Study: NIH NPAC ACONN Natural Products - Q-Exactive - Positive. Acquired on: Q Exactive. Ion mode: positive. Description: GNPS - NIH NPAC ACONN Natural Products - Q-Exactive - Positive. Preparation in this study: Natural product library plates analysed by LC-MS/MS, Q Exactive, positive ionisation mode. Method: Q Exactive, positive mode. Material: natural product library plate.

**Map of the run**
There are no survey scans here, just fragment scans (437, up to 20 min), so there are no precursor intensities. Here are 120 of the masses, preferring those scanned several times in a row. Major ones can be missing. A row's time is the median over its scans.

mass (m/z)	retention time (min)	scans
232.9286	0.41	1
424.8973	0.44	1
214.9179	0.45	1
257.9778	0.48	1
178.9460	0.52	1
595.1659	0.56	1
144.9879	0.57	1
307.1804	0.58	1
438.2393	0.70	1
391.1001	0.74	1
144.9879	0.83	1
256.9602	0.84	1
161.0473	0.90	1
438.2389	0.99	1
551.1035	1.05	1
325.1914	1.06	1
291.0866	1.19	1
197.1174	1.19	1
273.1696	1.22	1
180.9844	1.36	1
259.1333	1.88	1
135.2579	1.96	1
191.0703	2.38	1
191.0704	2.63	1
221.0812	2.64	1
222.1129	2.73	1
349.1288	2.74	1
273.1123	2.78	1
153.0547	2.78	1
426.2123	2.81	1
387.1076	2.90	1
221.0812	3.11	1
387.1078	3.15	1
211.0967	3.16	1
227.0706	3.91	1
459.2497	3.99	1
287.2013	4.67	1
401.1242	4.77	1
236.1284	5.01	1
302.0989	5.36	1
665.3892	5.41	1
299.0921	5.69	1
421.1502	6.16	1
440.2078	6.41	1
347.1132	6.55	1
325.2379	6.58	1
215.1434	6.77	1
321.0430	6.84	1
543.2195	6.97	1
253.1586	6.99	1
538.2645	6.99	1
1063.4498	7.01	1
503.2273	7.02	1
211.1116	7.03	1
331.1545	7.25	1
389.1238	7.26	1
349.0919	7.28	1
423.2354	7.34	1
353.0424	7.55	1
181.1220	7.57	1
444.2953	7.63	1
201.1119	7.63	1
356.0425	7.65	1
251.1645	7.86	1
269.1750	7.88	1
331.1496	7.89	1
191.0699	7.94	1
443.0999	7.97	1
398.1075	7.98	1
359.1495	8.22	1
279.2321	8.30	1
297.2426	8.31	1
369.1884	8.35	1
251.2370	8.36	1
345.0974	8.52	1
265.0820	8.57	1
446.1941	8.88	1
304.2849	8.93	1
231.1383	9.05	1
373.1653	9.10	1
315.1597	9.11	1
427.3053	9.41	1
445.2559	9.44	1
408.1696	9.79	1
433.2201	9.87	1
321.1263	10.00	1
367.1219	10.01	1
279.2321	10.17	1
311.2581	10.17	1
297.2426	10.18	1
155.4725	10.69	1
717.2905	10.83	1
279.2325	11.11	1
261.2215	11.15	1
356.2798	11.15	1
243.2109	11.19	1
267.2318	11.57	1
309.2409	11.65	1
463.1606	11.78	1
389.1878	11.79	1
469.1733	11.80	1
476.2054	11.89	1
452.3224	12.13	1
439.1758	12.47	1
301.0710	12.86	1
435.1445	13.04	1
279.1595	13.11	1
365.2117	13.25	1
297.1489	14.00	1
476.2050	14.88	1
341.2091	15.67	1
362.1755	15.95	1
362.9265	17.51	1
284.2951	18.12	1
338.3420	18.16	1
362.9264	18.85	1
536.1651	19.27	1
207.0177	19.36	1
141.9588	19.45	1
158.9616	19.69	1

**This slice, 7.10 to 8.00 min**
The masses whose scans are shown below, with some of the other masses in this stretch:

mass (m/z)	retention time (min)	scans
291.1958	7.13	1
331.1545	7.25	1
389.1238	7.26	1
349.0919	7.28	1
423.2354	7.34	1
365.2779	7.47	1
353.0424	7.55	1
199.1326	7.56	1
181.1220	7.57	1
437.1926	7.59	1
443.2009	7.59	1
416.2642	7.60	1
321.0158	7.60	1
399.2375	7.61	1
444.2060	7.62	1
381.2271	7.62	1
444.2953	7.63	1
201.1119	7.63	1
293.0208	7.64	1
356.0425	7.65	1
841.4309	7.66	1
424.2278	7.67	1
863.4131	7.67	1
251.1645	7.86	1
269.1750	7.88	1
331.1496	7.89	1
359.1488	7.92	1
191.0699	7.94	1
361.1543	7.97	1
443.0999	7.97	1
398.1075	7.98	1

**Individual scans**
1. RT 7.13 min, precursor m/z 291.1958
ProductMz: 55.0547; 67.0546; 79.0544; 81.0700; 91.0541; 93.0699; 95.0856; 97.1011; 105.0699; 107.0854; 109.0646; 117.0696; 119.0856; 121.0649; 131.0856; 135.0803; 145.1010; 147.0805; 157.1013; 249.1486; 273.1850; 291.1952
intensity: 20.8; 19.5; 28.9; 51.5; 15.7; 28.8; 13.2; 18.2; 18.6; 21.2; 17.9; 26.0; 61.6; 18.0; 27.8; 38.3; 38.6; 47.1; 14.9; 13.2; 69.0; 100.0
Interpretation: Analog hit: FA 18:2;O3 | [M+H-2H2O]+ | delta -2.0157 | -H2. (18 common, 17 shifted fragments) Ion formula C18H27O3+. The link is tentative.
Annotated peaks:
  291.1952 precursor
  273.1850 C18H25O2+ (loss of H2O)
  157.1013 C12H13+ (loss of C6H14O3)
  147.0805 C10H11O+ (loss of C8H16O2)
  145.1010 C11H13+ (loss of C7H14O3)
  135.0803 C9H11O+ (loss of C9H16O2)
  131.0856 C10H11+ (loss of C8H16O3)
  121.0649 C8H9O+ (loss of C10H18O2)
  119.0856 C9H11+ (loss of C9H16O3)
  117.0696 C9H9+ (loss of C9H18O3)
  109.0646 C7H9O+ (loss of C11H18O2)
  107.0854 C8H11+ (loss of C10H16O3)
  105.0699 C8H9+ (loss of C10H18O3)
  97.1011 C7H13+ (loss of C11H14O3)
  95.0856 C7H11+ (loss of C11H16O3)
  93.0699 C7H9+ (loss of C11H18O3)
  91.0541 C7H7+
  81.0700 C6H9+
  79.0544 C6H7+
  67.0546 C5H7+
  55.0547 C4H7+

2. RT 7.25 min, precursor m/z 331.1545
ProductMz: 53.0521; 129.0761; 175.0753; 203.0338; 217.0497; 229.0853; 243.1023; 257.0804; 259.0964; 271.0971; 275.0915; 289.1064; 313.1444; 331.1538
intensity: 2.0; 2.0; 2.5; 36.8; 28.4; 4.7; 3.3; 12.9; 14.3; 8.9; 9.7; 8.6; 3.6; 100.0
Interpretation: Likely formula C19H22O5 ([M+H]+, ion C19H23O5+).
Annotated peaks:
  331.1538 precursor
  313.1444 C19H21O4+ (loss of H2O)
  289.1064 C16H17O5+ (loss of C3H6)
  275.0915 C15H15O5+ (loss of C4H8)
  271.0971 C16H15O4+ (loss of C3H8O)
  259.0964 C15H15O4+ (loss of C4H8O)
  257.0804 C15H13O4+ (loss of C4H10O)
  243.1023 C15H15O3+ (loss of C4H8O2)
  229.0853 C14H13O3+ (loss of C5H10O2)
  217.0497 C12H9O4+ (loss of C7H14O)
  203.0338 C11H7O4+ (loss of C8H16O)
  175.0753 C11H11O2+ (loss of C8H12O3)

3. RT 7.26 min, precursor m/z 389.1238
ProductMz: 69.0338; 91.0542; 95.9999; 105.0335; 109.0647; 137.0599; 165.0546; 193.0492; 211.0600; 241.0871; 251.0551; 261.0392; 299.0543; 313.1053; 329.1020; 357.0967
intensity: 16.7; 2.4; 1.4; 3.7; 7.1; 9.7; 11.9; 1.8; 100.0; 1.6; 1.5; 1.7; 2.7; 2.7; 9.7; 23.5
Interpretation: C20H20O8, seen as [M+H]+. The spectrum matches 3-O-methylfunicone, CC=Cc1occ(C(=O)c2c(OC)cc(OC)cc2C(=O)OC)c(=O)c1OC (MSI level 2).
Annotated peaks:
  357.0967 C19H17O7+ (loss of CH4O)
  329.1020 C18H17O6+ (loss of C2H4O2)
  299.0543 C16H11O6+ (loss of C4H10O2)
  211.0600 C10H11O5+ (loss of C10H10O3)
  193.0492 C10H9O4+ (loss of C10H12O4)
  165.0546 C9H9O3+
  137.0599 C8H9O2+
  109.0647 C7H9O+
  105.0335 C7H5O+ benzoyl
  91.0542 C7H7+
  69.0338 C4H5O+

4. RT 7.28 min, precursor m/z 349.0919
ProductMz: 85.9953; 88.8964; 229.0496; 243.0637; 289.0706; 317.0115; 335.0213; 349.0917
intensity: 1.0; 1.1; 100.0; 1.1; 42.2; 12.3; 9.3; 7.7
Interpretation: Likely formula C17H16O8 ([M+H]+, ion C17H17O8+).
Annotated peaks:
  349.0917 precursor
  289.0706 C15H13O6+ (loss of C2H4O2)
  229.0496 C13H9O4+ (loss of C4H8O4)

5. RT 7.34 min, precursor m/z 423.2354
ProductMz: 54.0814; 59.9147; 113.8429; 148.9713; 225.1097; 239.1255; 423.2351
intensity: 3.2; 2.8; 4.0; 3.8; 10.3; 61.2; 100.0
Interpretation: [M+Na]+ of C21H36O7; probably Bonactin, CCC(O)CC1CCC(C(C)C(=O)OC(C)CC2CCC(C(C)C(=O)O)O2)O1 or a near isomer.
Annotated peaks:
  423.2351 precursor
  239.1255 C11H20NaO4+ (loss of C10H16O3)
  225.1097 C10H18NaO4+ (loss of C11H18O3)
Ranked candidates for C21H36O7 [M+Na]+:
  Bonactin, CCC(O)CC1CCC(C(C)C(=O)OC(C)CC2CCC(C(C)C(=O)O)O2)O1: 50%
  homononactyl nonactate, CCC(CC1CCC(C(C)C(=O)O)O1)OC(=O)C(C)C1CCC(CC(C)O)O1: 11%
  COC(=O)C(C)C1CCC(CC(C)OC(=O)C(C)C2CCC(CC(C)O)O2)O1 (in silico): 5%
  other: 34%

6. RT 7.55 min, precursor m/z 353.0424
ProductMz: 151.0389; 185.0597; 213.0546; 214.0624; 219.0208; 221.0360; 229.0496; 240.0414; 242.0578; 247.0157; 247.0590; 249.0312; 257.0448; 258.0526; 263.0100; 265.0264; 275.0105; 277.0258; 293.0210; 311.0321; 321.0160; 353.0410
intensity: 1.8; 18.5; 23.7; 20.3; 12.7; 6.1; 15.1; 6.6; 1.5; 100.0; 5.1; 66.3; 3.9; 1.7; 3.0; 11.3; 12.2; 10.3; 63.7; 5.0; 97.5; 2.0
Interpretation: Likely formula C16H13ClO7 ([M+H]+, ion C16H14ClO7+).
Annotated peaks:
  353.0410 precursor
  321.0160 C15H10ClO6+ (loss of CH4O)
  311.0321 C14H12ClO6+ (loss of C2H2O)
  293.0210 C14H10ClO5+ (loss of C2H4O2)
  277.0258 C14H10ClO4+ (loss of C2H4O3)
  275.0105 C14H8ClO4+ (loss of C2H6O3)
  265.0264 C13H10ClO4+ (loss of C3H4O3)
  249.0312 C13H10ClO3+ (loss of C3H4O4)
  247.0157 C13H8ClO3+ (loss of C3H6O4)
  229.0496 C13H9O4+ (loss of C3H5ClO3)
  221.0360 C12H10ClO2+ (loss of C4H4O5)
  219.0208 C12H8ClO2+ (loss of C4H6O5)
  214.0624 C13H10O3+•
  213.0546 C13H9O3+ (loss of C3H5ClO4)
  185.0597 C12H9O2+ (loss of C4H5ClO5)
Ranked candidates for C16H13ClO7 [M+H]+:
  Chloromonilinic acid B, COC(=O)Cc1c(C(Cl)=CC(=O)O)oc2cc(C)cc(O)c2c1=O: 18%
  other: 82%

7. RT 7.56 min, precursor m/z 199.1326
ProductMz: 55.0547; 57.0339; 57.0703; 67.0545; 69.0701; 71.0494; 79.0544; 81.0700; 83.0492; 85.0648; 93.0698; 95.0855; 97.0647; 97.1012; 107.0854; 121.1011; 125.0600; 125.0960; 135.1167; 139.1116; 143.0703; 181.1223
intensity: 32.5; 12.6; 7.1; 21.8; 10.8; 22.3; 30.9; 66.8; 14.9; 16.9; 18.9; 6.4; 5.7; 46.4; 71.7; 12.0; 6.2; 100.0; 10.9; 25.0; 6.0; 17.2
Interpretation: Ion formula C11H19O3+; adduct and structure open.
Annotated peaks:
  181.1223 C11H17O2+ (loss of H2O)
  143.0703 C7H11O3+ (loss of C4H8)
  139.1116 C9H15O+ (loss of C2H4O2)
  135.1167 C10H15+ (loss of CH2O2 + H2O)
  125.0960 C8H13O+ (loss of C3H6O2)
  125.0600 C7H9O2+ (loss of C4H10O)
  121.1011 C9H13+ (loss of C2H6O3)
  107.0854 C8H11+ (loss of C3H8O3)
  97.1012 C7H13+ (loss of C4H6O3)
  97.0647 C6H9O+ (loss of C5H10O2)
  95.0855 C7H11+ (loss of C4H8O3)
  93.0698 C7H9+ (loss of C4H10O3)
  85.0648 C5H9O+ (loss of C6H10O2)
  83.0492 C5H7O+ (loss of C6H12O2)
  81.0700 C6H9+ (loss of C5H10O3)
  79.0544 C6H7+ (loss of C5H12O3)
  71.0494 C4H7O+ (loss of C7H12O2)
  69.0701 C5H9+ (loss of C6H10O3)
  67.0545 C5H7+ (loss of C6H12O3)
  57.0703 C4H9+ (loss of C7H10O3)
  57.0339 C3H5O+ (loss of C8H14O2)
  55.0547 C4H7+ (loss of C7H12O3)

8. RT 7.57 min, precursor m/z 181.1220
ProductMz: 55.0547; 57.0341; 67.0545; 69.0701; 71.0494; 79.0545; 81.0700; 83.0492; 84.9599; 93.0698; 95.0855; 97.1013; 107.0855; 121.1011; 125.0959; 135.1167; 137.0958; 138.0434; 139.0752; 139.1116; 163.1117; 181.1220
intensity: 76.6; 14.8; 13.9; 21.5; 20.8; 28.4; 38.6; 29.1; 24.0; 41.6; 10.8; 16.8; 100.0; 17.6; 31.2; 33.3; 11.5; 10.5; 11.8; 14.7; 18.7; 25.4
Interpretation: Ion formula C11H17O2+; adduct and structure open.
Annotated peaks:
  181.1220 precursor
  163.1117 C11H15O+ (loss of H2O)
  139.1116 C9H15O+ (loss of C2H2O)
  139.0752 C8H11O2+ (loss of C3H6)
  137.0958 C9H13O+ (loss of C2H4O)
  135.1167 C10H15+ (loss of CH2O2)
  125.0959 C8H13O+ (loss of C3H4O)
  121.1011 C9H13+ (loss of C2H4O2)
  107.0855 C8H11+ (loss of C3H6O2)
  97.1013 C7H13+ (loss of C4H4O2)
  95.0855 C7H11+ (loss of C4H6O2)
  93.0698 C7H9+ (loss of C4H8O2)
  83.0492 C5H7O+ (loss of C6H10O)
  81.0700 C6H9+ (loss of C5H8O2)
  79.0545 C6H7+ (loss of C5H10O2)
  71.0494 C4H7O+ (loss of C7H10O)
  69.0701 C5H9+ (loss of C6H8O2)
  67.0545 C5H7+ (loss of C6H10O2)
  57.0341 C3H5O+ (loss of C8H12O)
  55.0547 C4H7+ (loss of C7H10O2)

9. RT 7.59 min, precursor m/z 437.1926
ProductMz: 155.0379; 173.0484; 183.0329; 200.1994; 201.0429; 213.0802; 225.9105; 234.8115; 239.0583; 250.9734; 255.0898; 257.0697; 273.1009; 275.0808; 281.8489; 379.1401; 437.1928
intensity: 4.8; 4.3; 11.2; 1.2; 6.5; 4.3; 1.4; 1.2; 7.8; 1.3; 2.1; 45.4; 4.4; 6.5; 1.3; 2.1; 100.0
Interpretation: Best ion formula, uncertain: C21H34KO7+. Another ion of the same compound would help confirm this.

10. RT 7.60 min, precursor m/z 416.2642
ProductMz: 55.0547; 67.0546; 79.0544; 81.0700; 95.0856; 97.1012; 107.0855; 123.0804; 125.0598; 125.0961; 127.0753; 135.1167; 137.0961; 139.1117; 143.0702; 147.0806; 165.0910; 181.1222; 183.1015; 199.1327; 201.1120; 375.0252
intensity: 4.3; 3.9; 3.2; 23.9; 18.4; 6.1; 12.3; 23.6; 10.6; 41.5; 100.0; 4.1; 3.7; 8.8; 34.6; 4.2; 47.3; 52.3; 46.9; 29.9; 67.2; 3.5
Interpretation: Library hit: 2-[5-[2-[2-[5-(2-oxopropyl)oxolan-2-yl]propanoyloxy]butyl]oxolan-2-yl]propanoic acid; C21H34O7; [M+NH4]+; CCC(CC1CCC(C(C)C(=O)O)O1)OC(=O)C(C)C1CCC(CC(C)=O)O1.
Annotated peaks:
  201.1120 C10H17O4+
  199.1327 C11H19O3+
  183.1015 C10H15O3+
  181.1222 C11H17O2+
  165.0910 C10H13O2+
  147.0806 C10H11O+
  143.0702 C7H11O3+
  139.1117 C9H15O+
  137.0961 C9H13O+
  135.1167 C10H15+
  127.0753 C7H11O2+
  125.0961 C8H13O+
  125.0598 C7H9O2+
  123.0804 C8H11O+
  107.0855 C8H11+
  97.1012 C7H13+
  95.0856 C7H11+
  81.0700 C6H9+
  79.0544 C6H7+
  67.0546 C5H7+
  55.0547 C4H7+

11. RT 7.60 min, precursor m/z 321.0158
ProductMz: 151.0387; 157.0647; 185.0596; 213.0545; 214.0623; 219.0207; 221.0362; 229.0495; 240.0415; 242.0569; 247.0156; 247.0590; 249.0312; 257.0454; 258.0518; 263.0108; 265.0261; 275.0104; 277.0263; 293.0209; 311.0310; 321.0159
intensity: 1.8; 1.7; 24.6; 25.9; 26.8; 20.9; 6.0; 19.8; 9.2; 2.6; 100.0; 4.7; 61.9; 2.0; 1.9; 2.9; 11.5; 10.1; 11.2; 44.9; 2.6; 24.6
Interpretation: Likely formula C15H9ClO6 ([M+H]+, ion C15H10ClO6+).
Annotated peaks:
  321.0159 precursor
  293.0209 C14H10ClO5+ (loss of CO)
  277.0263 C14H10ClO4+ (loss of CO2)
  275.0104 C14H8ClO4+ (loss of CH2O2)
  265.0261 C13H10ClO4+ (loss of C2O2)
  249.0312 C13H10ClO3+ (loss of C2O3)
  247.0156 C13H8ClO3+ (loss of C2H2O3)
  229.0495 C13H9O4+ (loss of C2HClO2)
  221.0362 C12H10ClO2+ (loss of C3O4)
  219.0207 C12H8ClO2+ (loss of C3H2O4)
  214.0623 C13H10O3+•
  213.0545 C13H9O3+ (loss of C2HClO3)
  185.0596 C12H9O2+ (loss of C3HClO4)

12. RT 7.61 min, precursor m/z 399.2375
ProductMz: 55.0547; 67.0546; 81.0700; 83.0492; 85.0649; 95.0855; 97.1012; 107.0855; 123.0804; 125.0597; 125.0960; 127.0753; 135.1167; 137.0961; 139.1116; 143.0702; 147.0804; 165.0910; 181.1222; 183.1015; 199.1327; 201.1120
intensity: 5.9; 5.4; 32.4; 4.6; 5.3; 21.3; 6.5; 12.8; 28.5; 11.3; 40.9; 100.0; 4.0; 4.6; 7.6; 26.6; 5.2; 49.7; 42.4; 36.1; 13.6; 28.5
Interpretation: Elutes with scan 10, and the two masses fit one molecule, C21H34O7, as [M+NH4]+ there and [M+H]+ here. Neutral formula C21H34O7 ([M+H]+); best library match 2-[5-[2-[2-[5-(2-oxopropyl)oxolan-2-yl]propanoyloxy]butyl]oxolan-2-yl]propanoic acid, SMILES CCC(CC1CCC(C(C)C(=O)O)O1)OC(=O)C(C)C1CCC(CC(C)=O)O1.
Annotated peaks:
  201.1120 C10H17O4+ (loss of C11H18O3)
  199.1327 C11H19O3+
  183.1015 C10H15O3+
  181.1222 C11H17O2+
  165.0910 C10H13O2+
  147.0804 C10H11O+
  143.0702 C7H11O3+
  139.1116 C9H15O+
  137.0961 C9H13O+
  135.1167 C10H15+
  127.0753 C7H11O2+
  125.0960 C8H13O+
  125.0597 C7H9O2+
  123.0804 C8H11O+
  107.0855 C8H11+
  97.1012 C7H13+
  95.0855 C7H11+
  85.0649 C5H9O+
  83.0492 C5H7O+
  81.0700 C6H9+
  67.0546 C5H7+
  55.0547 C4H7+

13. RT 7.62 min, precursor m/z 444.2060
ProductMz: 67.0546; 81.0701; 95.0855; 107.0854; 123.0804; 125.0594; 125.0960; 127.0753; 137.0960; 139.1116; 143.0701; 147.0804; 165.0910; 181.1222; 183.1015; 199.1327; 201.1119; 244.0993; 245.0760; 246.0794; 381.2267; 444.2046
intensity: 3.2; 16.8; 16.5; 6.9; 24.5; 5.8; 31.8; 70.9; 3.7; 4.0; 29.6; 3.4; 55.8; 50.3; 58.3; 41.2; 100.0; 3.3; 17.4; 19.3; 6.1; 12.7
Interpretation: Ranked ion formulas (unconfirmed): C21H34NO7S+ 0.52. Assuming C21H34NO7S+: assigned product ions: 381.2267 C21H33O6+, 246.0794 C10H16NO4S+, 201.1119 C10H17O4+, 199.1327 C11H19O3+, 183.1015 C10H15O3+, 181.1222 C11H17O2+, 165.0910 C10H13O2+, 143.0701 C7H11O3+, 127.0753 C7H11O2+, 125.0960 C8H13O+, 125.0594 C7H9O2+, 123.0804 C8H11O+, 107.0854 C8H11+, 95.0855 C7H11+, 81.0701 C6H9+. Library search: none.

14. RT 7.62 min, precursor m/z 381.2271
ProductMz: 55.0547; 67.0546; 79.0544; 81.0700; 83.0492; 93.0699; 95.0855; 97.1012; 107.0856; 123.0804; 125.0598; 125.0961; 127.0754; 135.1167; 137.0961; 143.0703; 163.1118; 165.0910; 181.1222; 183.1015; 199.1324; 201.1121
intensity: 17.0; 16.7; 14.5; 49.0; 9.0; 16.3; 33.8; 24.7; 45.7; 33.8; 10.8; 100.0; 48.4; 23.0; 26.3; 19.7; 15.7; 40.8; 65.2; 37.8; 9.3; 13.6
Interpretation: Elutes with scan 10, and the two masses fit one molecule, C21H34O7, as [M+NH4]+ there and [M+H-H2O]+ here. 2-[5-[2-[2-[5-(2-oxopropyl)oxolan-2-yl]propanoyloxy]butyl]oxolan-2-yl]propanoic acid, C21H34O7, [M+H-H2O]+, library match (level 2). SMILES CCC(CC1CCC(C(C)C(=O)O)O1)OC(=O)C(C)C1CCC(CC(C)=O)O1.
Annotated peaks:
  201.1121 C10H17O4+ (loss of C11H16O2)
  199.1324 C11H19O3+ (loss of C10H14O3)
  183.1015 C10H15O3+ (loss of C11H18O3)
  181.1222 C11H17O2+
  165.0910 C10H13O2+
  163.1118 C11H15O+
  143.0703 C7H11O3+
  137.0961 C9H13O+
  135.1167 C10H15+
  127.0754 C7H11O2+
  125.0961 C8H13O+
  125.0598 C7H9O2+
  123.0804 C8H11O+
  107.0856 C8H11+
  97.1012 C7H13+
  95.0855 C7H11+
  93.0699 C7H9+
  83.0492 C5H7O+
  81.0700 C6H9+
  79.0544 C6H7+
  67.0546 C5H7+
  55.0547 C4H7+

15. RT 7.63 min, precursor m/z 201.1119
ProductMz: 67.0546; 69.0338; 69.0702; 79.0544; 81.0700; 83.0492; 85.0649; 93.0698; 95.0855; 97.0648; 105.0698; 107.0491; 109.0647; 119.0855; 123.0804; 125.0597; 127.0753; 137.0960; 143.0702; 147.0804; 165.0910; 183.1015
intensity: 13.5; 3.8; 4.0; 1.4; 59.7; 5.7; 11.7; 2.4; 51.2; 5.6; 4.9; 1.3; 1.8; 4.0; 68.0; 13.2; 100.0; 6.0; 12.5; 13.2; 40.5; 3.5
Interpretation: Ion formula C10H17O4+; adduct and structure open.
Annotated peaks:
  165.0910 C10H13O2+ (loss of 2 H2O)
  147.0804 C10H11O+ (loss of 3 H2O)
  143.0702 C7H11O3+ (loss of C3H6O)
  137.0960 C9H13O+ (loss of CH2O2 + H2O)
  127.0753 C7H11O2+ (loss of C3H6O2)
  125.0597 C7H9O2+ (loss of C3H8O2)
  123.0804 C8H11O+ (loss of C2H6O3)
  105.0698 C8H9+
  97.0648 C6H9O+ (loss of C4H8O3)
  95.0855 C7H11+ (loss of C3H6O4)
  85.0649 C5H9O+ (loss of C5H8O3)
  83.0492 C5H7O+ (loss of C5H10O3)
  81.0700 C6H9+ (loss of C4H8O4)
  67.0546 C5H7+ (loss of C5H10O4)

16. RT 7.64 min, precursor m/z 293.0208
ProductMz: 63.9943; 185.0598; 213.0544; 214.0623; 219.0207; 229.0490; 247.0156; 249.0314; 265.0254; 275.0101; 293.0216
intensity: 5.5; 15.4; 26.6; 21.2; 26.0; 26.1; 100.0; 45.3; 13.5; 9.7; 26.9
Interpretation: Precursor loses CO to 265.0254, CO2 to 249.0314, CH2O2 to 247.0156, C2H2O3 to 219.0207. Ranked ion formulas (unconfirmed): C13H10O6P+ 0.63; C14H10ClO5+ 0.36. Top candidate: [M+H]+ of C13H9O6P. Assuming C13H10O6P+: fragment formulas: 275.0101 C13H8O5P+, 265.0254 C12H10O5P+, 249.0314 C12H10O4P+, 247.0156 C12H8O4P+, 219.0207 C11H8O3P+, 213.0544 C13H9O3+, 185.0598 C12H9O2+. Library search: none.

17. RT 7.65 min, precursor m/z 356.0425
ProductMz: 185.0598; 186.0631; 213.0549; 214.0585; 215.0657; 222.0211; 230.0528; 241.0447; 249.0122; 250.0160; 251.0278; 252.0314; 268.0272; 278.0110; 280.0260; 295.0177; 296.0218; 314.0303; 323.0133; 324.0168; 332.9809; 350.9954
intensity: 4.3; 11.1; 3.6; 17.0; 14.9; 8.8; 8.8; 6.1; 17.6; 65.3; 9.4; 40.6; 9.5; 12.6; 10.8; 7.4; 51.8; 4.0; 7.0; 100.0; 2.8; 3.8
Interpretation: Precursor loses CH4O to 324.0168, C2H4O2 to 296.0218. No confident formula. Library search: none.

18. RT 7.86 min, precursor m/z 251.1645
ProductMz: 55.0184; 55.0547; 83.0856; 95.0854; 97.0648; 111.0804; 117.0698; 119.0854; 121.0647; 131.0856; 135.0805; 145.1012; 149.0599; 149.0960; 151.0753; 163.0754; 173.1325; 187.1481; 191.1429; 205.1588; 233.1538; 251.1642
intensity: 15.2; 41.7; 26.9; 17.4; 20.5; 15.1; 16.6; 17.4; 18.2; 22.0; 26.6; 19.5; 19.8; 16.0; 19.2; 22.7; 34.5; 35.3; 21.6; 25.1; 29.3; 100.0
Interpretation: Ion formula C15H23O3+; adduct and structure open.
Annotated peaks:
  251.1642 precursor
  233.1538 C15H21O2+ (loss of H2O)
  205.1588 C14H21O+ (loss of CH2O2)
  191.1429 C13H19O+ (loss of C2H4O2)
  187.1481 C14H19+ (loss of CH2O2 + H2O)
  173.1325 C13H17+ (loss of C2H6O3)
  163.0754 C10H11O2+ (loss of C5H12O)
  151.0753 C9H11O2+ (loss of C6H12O)
  149.0960 C10H13O+ (loss of C5H10O2)
  149.0599 C9H9O2+ (loss of C6H14O)
  145.1012 C11H13+ (loss of C4H10O3)
  135.0805 C9H11O+ (loss of C6H12O2)
  131.0856 C10H11+ (loss of C5H12O3)
  121.0647 C8H9O+ (loss of C7H14O2)
  119.0854 C9H11+ (loss of C6H12O3)
  117.0698 C9H9+ (loss of C6H14O3)
  111.0804 C7H11O+ (loss of C8H12O2)
  97.0648 C6H9O+ (loss of C9H14O2)
  95.0854 C7H11+ (loss of C8H12O3)
  83.0856 C6H11+ (loss of C9H12O3)
  55.0547 C4H7+ (loss of C11H16O3)
  55.0184 C3H3O+ (loss of C12H20O2)

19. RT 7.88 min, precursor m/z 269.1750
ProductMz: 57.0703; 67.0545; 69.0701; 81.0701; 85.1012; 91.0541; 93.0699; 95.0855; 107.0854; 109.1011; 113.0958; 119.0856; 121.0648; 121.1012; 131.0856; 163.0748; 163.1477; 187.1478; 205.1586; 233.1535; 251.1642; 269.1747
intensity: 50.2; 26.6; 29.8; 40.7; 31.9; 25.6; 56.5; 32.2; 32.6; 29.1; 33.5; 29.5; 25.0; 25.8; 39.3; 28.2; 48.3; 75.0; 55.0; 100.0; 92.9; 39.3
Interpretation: Likely formula C15H24O4 ([M+H]+, ion C15H25O4+).
Annotated peaks:
  269.1747 precursor
  251.1642 C15H23O3+ (loss of H2O)
  233.1535 C15H21O2+ (loss of 2 H2O)
  205.1586 C14H21O+ (loss of CH2O2 + H2O)
  187.1478 C14H19+
  163.1477 C12H19+ (loss of C3H6O4)
  131.0856 C10H11+
  121.1012 C9H13+ (loss of C6H12O4)
  121.0648 C8H9O+ (loss of C7H16O3)
  119.0856 C9H11+ (loss of C6H14O4)
  113.0958 C7H13O+ (loss of C8H12O3)
  109.1011 C8H13+ (loss of C7H12O4)
  107.0854 C8H11+ (loss of C7H14O4)
  95.0855 C7H11+ (loss of C8H14O4)
  93.0699 C7H9+ (loss of C8H16O4)
  91.0541 C7H7+ (loss of C8H18O4)
  85.1012 C6H13+ (loss of C9H12O4)
  81.0701 C6H9+ (loss of C9H16O4)
  69.0701 C5H9+
  67.0545 C5H7+
  57.0703 C4H9+

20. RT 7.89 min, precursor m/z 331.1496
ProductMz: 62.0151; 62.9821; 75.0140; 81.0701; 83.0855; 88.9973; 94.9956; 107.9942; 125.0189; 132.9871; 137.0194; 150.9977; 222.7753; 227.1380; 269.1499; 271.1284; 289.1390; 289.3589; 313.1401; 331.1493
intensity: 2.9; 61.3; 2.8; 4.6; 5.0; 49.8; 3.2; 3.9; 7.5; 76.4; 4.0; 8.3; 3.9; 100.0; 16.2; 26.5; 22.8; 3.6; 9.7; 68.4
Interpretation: Precursor loses C2H2O to 289.1390, C2H4O2 to 271.1284. No confident formula. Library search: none.

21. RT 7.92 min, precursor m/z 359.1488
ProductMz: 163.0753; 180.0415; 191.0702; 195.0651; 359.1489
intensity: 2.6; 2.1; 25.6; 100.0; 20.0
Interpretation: [M+H]+ of C20H22O6; probably COc1cc(OC)c(C(=O)C=Cc2ccc(OC)c(OC)c2)c(OC)c1 or a near isomer.
Annotated peaks:
  359.1489 precursor
  195.0651 C10H11O4+ (loss of C10H12O2)
  191.0702 C11H11O3+ (loss of C9H12O3)
Ranked candidates for C20H22O6 [M+H]+:
  COc1cc(OC)c(C(=O)C=Cc2ccc(OC)c(OC)c2)c(OC)c1: 7%
  COc1cc(C=CC(=O)c2c(OC)cc(OC)cc2OC)cc(OC)c1: 5%
  other: 88%

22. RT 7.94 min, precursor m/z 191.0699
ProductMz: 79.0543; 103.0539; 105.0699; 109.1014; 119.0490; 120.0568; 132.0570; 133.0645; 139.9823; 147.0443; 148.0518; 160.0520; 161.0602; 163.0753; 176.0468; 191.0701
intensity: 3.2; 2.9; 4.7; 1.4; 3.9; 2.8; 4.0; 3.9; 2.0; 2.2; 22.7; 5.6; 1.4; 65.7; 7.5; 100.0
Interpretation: Ion formula C11H11O3+; adduct and structure open. Possibly formed in the source.
Annotated peaks:
  191.0701 precursor
  176.0468 C10H8O3+•
  163.0753 C10H11O2+ (loss of CO)
  148.0518 C9H8O2+•
  133.0645 C9H9O+ (loss of C2H2O2)
  119.0490 C8H7O+ (loss of C3H4O2)
  105.0699 C8H9+ (loss of C3H2O3)
  103.0539 C8H7+ (loss of C3H4O3)
  79.0543 C6H7+ (loss of C5H4O3)

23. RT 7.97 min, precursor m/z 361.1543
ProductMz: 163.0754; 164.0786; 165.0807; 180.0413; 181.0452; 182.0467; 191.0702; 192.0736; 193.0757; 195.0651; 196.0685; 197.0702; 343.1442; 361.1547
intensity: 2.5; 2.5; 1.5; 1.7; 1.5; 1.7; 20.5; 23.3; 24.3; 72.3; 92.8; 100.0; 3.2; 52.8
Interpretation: Best ion formula, uncertain: C20H23O6+. The selected precursor is its M+2 isotope peak.

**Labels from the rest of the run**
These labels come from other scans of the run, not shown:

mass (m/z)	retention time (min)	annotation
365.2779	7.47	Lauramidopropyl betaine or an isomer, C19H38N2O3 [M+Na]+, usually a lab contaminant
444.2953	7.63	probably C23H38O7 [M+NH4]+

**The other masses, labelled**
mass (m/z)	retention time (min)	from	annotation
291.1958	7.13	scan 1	C18H27O3+
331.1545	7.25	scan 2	probably C19H22O5 [M+H]+
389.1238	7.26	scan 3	putatively 3-O-methylfunicone, C20H20O8 [M+H]+
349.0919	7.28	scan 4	probably C17H16O8 [M+H]+
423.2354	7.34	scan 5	likely Bonactin or an isomer, C21H36O7 [M+Na]+
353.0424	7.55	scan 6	probably C16H13ClO7 [M+H]+
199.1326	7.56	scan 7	C11H19O3+
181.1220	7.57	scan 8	C11H17O2+
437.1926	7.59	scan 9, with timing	probably [M+K]+ of the molecule that gives 399.2375 (C21H34O7)
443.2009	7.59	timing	probably [M+2Na-H]+ of the molecule that gives 399.2375 (C21H34O7)
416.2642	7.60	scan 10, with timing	probably [M+NH4]+ of the molecule that gives 399.2375 (C21H34O7)
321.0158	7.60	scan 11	probably C15H9ClO6 [M+H]+
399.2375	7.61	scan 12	putatively 2-[5-[2-[2-[5-(2-oxopropyl)oxolan-2-yl]propanoyloxy]butyl]oxolan-2-yl]propanoic acid, C21H34O7 [M+H]+
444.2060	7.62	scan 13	unlabelled
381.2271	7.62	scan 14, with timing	probably [M+H-H2O]+ of the molecule that gives 399.2375 (C21H34O7)
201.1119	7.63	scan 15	C10H17O4+
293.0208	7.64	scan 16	unlabelled
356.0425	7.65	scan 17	unlabelled
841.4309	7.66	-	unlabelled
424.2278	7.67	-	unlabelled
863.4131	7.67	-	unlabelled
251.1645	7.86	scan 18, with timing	probably [M+H-H2O]+ of the molecule that gives 269.1750 (C15H24O4)
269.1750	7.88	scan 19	probably C15H24O4 [M+H]+
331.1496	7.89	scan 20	unlabelled
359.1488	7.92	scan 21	likely COc1cc(OC)c(C(=O)C=Cc2ccc(OC)c(OC)c2)c(OC)c1 or an isomer, C20H22O6 [M+H]+
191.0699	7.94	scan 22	C11H11O3+
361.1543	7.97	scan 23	perhaps an isotope peak of C20H23O6+
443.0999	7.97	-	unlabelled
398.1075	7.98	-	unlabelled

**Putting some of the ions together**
- At 7.61 min, 5 masses probably come from one molecule, putatively 2-[5-[2-[2-[5-(2-oxopropyl)oxolan-2-yl]propanoyloxy]butyl]oxolan-2-yl]propanoic acid (C21H34O7): 399.2375 [M+H]+, 416.2642 [M+NH4]+, 437.1926 [M+K]+, 381.2271 [M+H-H2O]+ and 443.2009 [M+2Na-H]+.
- At 7.88 min, 2 masses probably come from one molecule, C15H24O4: 269.1750 [M+H]+ and 251.1645 [M+H-H2O]+.